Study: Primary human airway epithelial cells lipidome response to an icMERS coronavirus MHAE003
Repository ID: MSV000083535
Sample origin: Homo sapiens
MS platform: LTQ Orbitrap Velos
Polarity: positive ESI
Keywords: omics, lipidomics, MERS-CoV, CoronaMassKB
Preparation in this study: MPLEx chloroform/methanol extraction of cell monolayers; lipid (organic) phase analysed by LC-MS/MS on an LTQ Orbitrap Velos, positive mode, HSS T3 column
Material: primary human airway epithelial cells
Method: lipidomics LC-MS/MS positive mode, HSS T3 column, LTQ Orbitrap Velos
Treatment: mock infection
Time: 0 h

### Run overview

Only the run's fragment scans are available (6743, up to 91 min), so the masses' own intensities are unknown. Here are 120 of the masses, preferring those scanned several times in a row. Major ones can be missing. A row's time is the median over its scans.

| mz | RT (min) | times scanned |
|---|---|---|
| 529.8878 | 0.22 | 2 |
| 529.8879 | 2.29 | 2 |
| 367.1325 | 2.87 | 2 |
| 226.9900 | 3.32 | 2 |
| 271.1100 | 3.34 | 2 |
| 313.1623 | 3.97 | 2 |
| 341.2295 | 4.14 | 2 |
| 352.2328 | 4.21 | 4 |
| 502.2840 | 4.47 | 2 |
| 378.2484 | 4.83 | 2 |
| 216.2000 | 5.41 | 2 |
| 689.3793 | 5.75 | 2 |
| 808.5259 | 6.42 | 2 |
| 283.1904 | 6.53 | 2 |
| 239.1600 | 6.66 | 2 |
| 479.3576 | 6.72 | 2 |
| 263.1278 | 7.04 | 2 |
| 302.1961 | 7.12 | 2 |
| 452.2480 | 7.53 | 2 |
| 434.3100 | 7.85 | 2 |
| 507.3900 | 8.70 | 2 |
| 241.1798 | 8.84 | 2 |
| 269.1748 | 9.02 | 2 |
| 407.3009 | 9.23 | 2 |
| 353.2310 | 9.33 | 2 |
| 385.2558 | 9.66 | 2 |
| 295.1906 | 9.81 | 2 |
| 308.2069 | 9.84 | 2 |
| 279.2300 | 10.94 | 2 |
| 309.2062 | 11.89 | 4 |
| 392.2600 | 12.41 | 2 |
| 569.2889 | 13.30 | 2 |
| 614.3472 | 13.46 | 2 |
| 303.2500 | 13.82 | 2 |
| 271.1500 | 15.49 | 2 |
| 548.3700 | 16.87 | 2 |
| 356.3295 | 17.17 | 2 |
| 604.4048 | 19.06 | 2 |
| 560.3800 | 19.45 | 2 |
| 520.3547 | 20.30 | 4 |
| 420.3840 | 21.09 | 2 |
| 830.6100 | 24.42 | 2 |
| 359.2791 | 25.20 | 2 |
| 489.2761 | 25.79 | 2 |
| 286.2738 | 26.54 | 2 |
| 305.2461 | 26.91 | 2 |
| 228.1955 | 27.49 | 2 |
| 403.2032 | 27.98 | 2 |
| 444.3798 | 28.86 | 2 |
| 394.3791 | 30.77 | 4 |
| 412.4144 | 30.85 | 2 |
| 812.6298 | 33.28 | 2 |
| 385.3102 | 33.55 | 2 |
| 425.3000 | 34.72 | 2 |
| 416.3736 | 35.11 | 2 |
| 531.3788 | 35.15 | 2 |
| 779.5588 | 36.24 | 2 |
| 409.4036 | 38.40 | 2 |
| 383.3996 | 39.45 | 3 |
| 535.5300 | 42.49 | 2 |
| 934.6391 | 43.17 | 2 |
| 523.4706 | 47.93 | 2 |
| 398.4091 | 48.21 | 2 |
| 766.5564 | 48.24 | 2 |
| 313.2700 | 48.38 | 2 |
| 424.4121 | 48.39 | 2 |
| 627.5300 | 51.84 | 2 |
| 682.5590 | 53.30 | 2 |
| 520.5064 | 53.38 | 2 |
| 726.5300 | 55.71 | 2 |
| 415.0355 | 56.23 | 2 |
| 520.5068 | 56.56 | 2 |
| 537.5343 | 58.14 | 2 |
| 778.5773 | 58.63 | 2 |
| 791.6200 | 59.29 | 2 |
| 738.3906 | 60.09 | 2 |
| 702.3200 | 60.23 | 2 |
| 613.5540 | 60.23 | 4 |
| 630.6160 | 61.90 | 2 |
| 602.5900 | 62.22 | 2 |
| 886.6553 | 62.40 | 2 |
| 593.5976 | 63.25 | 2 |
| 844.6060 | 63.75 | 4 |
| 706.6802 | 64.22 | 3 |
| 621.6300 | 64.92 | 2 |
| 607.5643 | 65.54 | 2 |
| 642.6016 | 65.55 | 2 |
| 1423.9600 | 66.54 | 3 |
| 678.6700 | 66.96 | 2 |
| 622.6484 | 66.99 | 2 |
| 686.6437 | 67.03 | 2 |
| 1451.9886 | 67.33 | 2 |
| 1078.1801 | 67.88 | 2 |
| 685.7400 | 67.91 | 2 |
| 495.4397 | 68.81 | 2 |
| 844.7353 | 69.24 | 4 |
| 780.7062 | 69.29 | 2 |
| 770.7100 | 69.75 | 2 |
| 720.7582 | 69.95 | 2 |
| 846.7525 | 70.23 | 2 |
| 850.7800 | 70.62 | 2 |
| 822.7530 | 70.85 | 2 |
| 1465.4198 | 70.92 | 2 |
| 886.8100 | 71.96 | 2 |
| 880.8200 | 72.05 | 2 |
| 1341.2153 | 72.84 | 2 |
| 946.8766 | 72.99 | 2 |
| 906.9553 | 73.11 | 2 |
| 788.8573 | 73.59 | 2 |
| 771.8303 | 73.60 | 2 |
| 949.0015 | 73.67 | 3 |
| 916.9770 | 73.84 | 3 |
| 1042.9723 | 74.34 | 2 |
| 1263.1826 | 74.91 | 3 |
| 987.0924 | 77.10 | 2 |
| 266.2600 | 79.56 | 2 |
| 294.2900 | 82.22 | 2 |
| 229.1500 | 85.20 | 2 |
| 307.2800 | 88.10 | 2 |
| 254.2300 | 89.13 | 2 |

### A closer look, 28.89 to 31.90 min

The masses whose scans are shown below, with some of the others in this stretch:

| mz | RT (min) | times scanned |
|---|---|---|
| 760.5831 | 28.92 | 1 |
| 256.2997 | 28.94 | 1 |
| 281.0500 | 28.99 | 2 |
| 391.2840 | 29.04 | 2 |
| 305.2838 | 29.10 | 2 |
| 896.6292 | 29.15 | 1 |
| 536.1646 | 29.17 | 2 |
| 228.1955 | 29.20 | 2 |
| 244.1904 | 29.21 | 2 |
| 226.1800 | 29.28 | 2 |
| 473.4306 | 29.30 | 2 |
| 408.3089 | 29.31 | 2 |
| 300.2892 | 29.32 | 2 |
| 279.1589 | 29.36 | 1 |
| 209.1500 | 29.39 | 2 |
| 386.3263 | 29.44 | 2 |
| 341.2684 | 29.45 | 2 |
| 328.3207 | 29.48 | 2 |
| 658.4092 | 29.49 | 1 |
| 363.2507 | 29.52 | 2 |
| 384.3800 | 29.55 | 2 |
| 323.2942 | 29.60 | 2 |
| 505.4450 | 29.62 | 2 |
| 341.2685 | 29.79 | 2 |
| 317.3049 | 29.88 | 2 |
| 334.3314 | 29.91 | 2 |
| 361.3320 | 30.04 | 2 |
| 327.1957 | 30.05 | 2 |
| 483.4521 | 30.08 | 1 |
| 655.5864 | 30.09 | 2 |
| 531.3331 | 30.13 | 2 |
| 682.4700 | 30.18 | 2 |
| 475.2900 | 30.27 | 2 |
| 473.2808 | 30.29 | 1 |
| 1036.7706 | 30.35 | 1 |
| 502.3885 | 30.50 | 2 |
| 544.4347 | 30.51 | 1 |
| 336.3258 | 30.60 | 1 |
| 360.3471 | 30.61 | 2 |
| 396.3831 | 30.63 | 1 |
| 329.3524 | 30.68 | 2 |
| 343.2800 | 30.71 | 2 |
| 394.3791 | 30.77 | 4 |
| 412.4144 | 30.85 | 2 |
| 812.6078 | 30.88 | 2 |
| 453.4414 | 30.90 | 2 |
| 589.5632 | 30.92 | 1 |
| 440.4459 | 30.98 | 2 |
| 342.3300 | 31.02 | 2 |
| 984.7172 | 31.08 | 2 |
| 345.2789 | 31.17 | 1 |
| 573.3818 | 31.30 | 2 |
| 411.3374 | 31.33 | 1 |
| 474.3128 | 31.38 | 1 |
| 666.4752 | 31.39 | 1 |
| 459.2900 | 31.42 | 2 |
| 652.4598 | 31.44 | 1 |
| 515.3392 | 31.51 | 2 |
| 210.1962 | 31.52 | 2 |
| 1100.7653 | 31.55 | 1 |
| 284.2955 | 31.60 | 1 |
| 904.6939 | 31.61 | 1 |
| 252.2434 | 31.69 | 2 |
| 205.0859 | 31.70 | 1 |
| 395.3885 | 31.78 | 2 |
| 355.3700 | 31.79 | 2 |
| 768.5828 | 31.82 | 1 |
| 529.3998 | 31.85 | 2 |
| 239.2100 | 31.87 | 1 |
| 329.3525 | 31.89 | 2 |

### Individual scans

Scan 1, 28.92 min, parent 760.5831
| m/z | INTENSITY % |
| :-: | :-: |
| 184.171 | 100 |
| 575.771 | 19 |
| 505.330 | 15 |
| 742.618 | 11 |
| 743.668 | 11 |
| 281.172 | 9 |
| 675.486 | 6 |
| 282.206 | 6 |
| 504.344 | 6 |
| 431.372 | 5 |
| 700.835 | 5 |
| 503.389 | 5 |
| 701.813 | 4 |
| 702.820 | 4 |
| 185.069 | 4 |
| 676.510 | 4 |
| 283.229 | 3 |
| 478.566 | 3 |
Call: Ion formula probably C42H83NO8P+.

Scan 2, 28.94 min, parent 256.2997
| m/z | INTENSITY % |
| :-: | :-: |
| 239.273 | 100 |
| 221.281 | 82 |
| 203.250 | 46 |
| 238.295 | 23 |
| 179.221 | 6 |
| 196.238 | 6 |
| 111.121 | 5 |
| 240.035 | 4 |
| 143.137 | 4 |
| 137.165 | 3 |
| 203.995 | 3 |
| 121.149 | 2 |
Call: Ion formula probably C17H38N+. Much of the strong signal is not assigned to this ion.

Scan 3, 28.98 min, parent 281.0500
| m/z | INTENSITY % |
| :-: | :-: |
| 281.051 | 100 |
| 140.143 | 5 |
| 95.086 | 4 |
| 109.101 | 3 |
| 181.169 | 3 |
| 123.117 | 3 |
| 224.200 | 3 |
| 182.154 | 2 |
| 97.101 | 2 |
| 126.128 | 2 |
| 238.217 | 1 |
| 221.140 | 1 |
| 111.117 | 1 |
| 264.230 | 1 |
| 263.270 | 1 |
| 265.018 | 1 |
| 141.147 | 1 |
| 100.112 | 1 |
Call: Unknown.

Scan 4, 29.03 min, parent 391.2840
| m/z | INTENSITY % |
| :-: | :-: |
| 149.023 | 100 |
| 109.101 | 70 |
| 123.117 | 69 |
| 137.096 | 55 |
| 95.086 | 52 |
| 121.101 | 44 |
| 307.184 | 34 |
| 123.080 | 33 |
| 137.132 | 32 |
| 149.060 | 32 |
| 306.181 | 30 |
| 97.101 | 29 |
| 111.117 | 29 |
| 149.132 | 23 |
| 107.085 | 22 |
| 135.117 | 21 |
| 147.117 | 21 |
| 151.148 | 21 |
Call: Ion formula probably C24H39O4+.
Fragment ions: 95.086 C7H11+; 97.101 C7H13+; 107.085 C8H11+; 109.101 C8H13+; 111.117 C8H15+; 121.101 C9H13+; 123.080 C8H11O+; 123.117 C9H15+; 135.117 C10H15+; 137.096 C9H13O+; 137.132 C10H17+; 147.117 C11H15+; 149.023 C8H5O3+; 149.060 C9H9O2+; 149.132 C11H17+; 151.148 C11H19+; 306.181 C18H26O4+•

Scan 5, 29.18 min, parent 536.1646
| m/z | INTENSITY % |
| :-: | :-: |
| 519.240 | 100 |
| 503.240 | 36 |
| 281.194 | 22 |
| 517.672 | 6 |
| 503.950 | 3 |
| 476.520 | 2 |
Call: Likely siloxane background ion. This scan alone may not settle the call.

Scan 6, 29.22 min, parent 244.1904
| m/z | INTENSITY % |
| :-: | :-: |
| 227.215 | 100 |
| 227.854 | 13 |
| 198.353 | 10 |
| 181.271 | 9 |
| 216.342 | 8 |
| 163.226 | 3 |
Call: The ion is C13H26NO3+. This scan alone may not settle the call. Much of the strong signal is not assigned to this ion.

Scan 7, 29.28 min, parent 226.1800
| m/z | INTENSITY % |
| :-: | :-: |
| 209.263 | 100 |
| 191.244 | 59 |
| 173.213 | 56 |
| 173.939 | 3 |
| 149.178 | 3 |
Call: Ion formula probably C13H24NO2+. Much of the strong signal is not assigned to this ion.

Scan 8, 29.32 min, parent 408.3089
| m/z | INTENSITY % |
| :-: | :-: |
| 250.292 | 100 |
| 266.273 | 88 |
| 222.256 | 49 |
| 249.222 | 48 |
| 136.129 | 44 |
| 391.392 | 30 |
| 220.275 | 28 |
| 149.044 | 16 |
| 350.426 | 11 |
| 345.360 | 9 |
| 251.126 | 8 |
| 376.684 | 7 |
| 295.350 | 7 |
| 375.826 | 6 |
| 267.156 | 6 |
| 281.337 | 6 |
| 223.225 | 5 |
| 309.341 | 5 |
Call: Ion formula probably C24H42NO4+. This scan alone may not settle the call. Much of the strong signal is not assigned to this ion.

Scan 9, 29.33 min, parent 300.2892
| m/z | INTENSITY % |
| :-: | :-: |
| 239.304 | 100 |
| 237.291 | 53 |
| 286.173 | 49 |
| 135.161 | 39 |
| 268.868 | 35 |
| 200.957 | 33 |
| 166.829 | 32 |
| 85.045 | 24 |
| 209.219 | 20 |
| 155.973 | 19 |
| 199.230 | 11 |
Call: The ion is C18H38NO2+. Much of the strong signal is not assigned to this ion.

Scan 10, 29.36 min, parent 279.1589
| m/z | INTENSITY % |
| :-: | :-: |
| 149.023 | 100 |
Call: [M+H]+ of C16H22O4; a weak lead is Dibutyl phthalate, CCCCOC(=O)c1ccccc1C(=O)OCCCC or something close to it. Class: Benzene and substituted derivatives.
Fragment ions: 149.023 C8H5O3+

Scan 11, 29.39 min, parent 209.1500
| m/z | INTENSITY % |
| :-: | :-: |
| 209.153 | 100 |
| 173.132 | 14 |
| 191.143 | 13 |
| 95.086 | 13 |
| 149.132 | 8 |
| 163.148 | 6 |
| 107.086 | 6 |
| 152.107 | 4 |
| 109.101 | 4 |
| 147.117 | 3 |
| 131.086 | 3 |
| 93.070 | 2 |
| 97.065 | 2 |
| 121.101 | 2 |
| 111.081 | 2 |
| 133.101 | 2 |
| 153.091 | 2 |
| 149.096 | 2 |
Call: Not annotated.

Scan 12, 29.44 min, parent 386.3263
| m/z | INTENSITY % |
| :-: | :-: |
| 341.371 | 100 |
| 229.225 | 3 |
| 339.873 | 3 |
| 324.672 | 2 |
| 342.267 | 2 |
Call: Ion formula probably C22H44NO4+. Much of the strong signal is not assigned to this ion.

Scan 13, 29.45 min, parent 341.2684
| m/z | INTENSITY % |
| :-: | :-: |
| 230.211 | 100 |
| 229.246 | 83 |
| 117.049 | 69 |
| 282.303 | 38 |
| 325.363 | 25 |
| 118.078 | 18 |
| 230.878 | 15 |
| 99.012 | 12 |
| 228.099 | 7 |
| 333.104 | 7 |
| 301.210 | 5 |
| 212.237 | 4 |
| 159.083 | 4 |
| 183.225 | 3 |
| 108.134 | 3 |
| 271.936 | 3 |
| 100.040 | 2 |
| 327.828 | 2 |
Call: The ion is C20H37O4+. This ion alone may not settle the call. Much of the strong signal is not assigned to this ion.

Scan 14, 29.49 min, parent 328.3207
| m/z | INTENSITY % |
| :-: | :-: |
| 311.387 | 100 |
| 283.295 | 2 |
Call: The ion is C20H42NO2+. Much of the strong signal is not assigned to this ion.

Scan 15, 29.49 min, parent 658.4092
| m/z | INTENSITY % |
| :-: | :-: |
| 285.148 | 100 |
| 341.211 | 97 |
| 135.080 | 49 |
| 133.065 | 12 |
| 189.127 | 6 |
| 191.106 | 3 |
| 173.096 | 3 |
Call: Likely formula C41H52O6 ([M+NH4]+, ion C41H56NO6+). Class: Benzene and substituted derivatives.
Fragment ions: 133.065 C9H9O+; 135.080 C9H11O+; 189.127 C13H17O+; 285.148 C18H21O3+; 341.211 C22H29O3+
Candidates for C41H52O6 [M+NH4]+, with the chance of each: CC(C)(C)c1ccc(OCC(O)COc2ccc(C(C)(C)c3ccc(OCC(O)COc4ccc(C(C)(C)C)cc4)cc3)cc2)cc1 (in silico) (22%); something else (78%)

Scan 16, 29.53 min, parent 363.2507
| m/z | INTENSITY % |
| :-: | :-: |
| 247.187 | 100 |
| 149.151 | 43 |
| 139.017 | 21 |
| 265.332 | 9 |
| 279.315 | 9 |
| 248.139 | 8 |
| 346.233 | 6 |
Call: The ion is C20H36NaO4+. This scan alone may not settle the call.

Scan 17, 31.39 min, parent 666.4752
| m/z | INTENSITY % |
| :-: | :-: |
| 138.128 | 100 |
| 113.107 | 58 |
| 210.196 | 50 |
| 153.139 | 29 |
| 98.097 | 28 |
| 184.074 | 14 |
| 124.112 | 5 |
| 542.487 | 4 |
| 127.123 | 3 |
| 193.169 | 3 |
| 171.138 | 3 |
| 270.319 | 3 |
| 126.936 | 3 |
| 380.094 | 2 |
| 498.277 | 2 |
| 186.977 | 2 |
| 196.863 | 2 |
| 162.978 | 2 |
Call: Fragments with one fitting formula: 153.139 C9H17N2+, 138.128 C9H16N+, 124.112 C8H14N+, 113.107 C6H13N2+, 98.097 C6H12N+.

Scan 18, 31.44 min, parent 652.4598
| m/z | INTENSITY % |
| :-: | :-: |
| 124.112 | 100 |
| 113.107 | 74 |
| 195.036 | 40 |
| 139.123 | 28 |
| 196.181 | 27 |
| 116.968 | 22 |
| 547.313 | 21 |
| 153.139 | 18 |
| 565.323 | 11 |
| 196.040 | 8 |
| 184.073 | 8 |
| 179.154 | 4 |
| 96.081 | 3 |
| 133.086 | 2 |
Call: Fragments with one fitting formula: 153.139 C9H17N2+, 139.123 C8H15N2+, 124.112 C8H14N+, 113.107 C6H13N2+.

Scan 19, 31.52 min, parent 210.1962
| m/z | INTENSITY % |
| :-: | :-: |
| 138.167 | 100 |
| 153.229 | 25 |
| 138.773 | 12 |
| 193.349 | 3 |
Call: The ion is C12H24N3+. This scan alone may not settle the call. Much of the strong signal is not assigned to this ion.

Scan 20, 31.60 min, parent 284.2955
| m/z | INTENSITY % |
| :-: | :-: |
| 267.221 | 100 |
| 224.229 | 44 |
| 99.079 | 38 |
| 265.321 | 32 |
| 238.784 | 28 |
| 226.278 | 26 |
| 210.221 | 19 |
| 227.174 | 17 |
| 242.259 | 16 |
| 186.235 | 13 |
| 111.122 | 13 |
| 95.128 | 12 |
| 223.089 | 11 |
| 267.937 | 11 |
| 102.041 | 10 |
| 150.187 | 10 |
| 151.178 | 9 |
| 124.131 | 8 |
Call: Ion formula probably C18H38NO+. This scan alone may not settle the call. Much of the strong signal is not assigned to this ion.

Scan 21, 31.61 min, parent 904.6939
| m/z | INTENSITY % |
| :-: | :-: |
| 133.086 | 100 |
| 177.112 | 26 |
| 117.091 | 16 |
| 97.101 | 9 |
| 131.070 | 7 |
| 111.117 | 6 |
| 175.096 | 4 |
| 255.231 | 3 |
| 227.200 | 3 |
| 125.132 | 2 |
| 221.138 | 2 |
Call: [M+NH4]+ of C46H94O15; a weak lead is CCCCCCCCCCCCCCCCCCOCCOCCOCCOCCOCCOCCOCCOCCOCCOCCOCCOCCOCCOCCO or something close to it.
Fragment ions: 97.101 C7H13+; 111.117 C8H15+; 117.091 C6H13O2+; 131.070 C6H11O3+; 133.086 C6H13O3+; 177.112 C8H17O4+

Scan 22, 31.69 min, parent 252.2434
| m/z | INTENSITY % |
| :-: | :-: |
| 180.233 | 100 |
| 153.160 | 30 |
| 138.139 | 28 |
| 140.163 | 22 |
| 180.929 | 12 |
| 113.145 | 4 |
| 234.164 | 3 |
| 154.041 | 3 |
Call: The ion is C15H30N3+. This scan alone may not settle the call. Much of the strong signal is not assigned to this ion.

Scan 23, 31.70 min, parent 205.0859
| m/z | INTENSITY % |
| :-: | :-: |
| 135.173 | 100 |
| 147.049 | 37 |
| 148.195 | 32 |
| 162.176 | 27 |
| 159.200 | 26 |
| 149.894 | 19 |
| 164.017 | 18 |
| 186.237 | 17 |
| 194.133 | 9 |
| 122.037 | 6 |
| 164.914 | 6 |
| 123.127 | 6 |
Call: Ion formula probably C12H13O3+. This scan alone may not settle the call. Much of the strong signal is not assigned to this ion.

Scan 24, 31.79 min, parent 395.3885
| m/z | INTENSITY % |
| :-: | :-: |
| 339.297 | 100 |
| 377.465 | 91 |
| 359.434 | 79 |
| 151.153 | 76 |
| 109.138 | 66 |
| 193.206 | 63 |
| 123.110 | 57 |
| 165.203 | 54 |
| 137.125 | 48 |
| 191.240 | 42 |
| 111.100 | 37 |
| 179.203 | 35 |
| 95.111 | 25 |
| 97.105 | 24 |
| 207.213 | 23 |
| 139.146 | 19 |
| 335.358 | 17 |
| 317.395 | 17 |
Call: The ion is C26H51O2+. This scan alone may not settle the call. Much of the strong signal is not assigned to this ion.

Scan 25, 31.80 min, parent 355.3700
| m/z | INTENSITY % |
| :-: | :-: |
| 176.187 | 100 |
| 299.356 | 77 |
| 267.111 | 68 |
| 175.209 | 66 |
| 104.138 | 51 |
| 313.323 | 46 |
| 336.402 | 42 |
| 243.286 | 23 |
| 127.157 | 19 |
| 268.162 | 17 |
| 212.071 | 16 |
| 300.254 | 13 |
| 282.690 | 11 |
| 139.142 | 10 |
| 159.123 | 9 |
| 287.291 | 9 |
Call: Losses from the precursor: C3H6 to 313.323.

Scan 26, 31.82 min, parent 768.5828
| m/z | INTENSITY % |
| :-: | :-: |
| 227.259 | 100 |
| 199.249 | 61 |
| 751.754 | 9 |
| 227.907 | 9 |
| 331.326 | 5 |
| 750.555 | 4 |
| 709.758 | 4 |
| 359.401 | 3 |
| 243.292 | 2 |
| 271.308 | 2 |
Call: Ion formula probably C40H82NO12+. This scan alone may not settle the call.

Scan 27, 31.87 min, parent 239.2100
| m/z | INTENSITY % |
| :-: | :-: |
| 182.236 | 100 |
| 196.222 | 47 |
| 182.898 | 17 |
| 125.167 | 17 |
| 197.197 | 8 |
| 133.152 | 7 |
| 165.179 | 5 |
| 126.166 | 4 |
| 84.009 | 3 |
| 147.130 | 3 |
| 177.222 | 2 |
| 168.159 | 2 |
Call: Ion formula probably C14H27N2O+. This scan alone may not settle the call. Much of the strong signal is not assigned to this ion.

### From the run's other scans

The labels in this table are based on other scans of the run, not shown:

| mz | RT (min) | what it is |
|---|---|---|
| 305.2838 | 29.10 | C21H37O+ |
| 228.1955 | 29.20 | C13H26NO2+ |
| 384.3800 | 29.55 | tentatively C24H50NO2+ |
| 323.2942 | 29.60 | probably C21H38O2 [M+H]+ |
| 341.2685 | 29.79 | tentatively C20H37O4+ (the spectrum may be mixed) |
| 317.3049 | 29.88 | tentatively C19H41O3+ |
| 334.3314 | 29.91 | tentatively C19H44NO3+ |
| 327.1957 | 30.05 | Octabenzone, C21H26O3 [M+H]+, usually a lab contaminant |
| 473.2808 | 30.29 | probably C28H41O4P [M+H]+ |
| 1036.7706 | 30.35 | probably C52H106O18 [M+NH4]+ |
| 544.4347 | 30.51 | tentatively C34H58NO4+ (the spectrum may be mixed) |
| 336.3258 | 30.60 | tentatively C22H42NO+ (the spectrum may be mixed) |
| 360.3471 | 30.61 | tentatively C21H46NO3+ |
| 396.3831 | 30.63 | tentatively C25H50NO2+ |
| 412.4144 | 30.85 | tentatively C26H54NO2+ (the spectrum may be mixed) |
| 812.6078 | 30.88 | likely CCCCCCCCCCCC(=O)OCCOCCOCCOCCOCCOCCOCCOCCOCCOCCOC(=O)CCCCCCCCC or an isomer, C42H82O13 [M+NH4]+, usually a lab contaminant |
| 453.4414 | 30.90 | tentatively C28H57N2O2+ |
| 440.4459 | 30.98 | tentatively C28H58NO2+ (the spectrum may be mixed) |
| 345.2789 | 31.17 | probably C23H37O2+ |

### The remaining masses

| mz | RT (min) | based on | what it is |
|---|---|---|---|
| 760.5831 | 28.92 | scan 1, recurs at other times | tentatively C42H83NO8P+ (perhaps background, or a peak's tail) |
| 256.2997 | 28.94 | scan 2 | tentatively C17H38N+ (the spectrum may be mixed) |
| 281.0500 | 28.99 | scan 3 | unknown |
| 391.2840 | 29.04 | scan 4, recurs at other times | tentatively C24H39O4+ (perhaps background, or a peak's tail) |
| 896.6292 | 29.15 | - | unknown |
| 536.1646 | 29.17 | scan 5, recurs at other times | probably a siloxane background ion (perhaps background, or a peak's tail) |
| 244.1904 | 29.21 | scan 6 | probably C13H26NO3+ (the spectrum may be mixed) |
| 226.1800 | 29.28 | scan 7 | tentatively C13H24NO2+ (the spectrum may be mixed) |
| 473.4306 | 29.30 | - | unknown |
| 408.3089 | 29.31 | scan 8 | tentatively C24H42NO4+ (the spectrum may be mixed) |
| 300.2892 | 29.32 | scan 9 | probably C18H38NO2+ (the spectrum may be mixed) |
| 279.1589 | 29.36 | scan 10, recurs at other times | tentatively Dibutyl phthalate or an isomer, C16H22O4 [M+H]+, usually a lab contaminant (perhaps background, or a peak's tail) |
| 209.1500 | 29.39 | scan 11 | unknown |
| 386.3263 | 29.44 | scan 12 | tentatively C22H44NO4+ (the spectrum may be mixed) |
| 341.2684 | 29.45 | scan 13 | probably C20H37O4+ (the spectrum may be mixed) |
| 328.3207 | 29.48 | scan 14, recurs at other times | probably C20H42NO2+ (the spectrum may be mixed) (perhaps background, or a peak's tail) |
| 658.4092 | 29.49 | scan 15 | probably C41H52O6 [M+NH4]+ |
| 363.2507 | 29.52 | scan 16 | probably C20H36NaO4+ |
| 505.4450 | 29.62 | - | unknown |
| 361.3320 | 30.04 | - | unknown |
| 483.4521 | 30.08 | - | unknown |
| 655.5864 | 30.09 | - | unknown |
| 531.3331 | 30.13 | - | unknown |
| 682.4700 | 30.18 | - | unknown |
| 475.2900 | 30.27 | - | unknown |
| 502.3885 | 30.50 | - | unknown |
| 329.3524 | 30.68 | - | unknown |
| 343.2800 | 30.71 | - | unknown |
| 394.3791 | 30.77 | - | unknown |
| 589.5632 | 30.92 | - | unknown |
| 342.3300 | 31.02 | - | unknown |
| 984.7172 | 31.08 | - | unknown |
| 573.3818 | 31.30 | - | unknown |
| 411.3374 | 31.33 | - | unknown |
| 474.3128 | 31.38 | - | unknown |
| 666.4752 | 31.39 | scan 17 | unknown |
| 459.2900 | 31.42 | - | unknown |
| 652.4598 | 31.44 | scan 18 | unknown |
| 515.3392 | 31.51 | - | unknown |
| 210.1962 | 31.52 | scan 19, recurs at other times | probably C12H24N3+ (the spectrum may be mixed) (perhaps background, or a peak's tail) |
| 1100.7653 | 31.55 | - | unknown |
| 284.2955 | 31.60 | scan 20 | tentatively C18H38NO+ (the spectrum may be mixed) |
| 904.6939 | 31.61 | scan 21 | tentatively CCCCCCCCCCCCCCCCCCOCCOCCOCCOCCOCCOCCOCCOCCOCCOCCOCCOCCOCCOCCO or an isomer, C46H94O15 [M+NH4]+, usually a lab contaminant |
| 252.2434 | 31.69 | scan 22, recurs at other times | probably C15H30N3+ (the spectrum may be mixed) (perhaps background, or a peak's tail) |
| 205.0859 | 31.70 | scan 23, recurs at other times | tentatively C12H13O3+ (the spectrum may be mixed) (perhaps background, or a peak's tail) |
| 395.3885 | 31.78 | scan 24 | probably C26H51O2+ (the spectrum may be mixed) |
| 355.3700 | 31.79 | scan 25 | unknown |
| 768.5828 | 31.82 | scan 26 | tentatively C40H82NO12+ |
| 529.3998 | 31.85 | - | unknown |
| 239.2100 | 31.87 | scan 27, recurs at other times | tentatively C14H27N2O+ (the spectrum may be mixed) (perhaps background, or a peak's tail) |
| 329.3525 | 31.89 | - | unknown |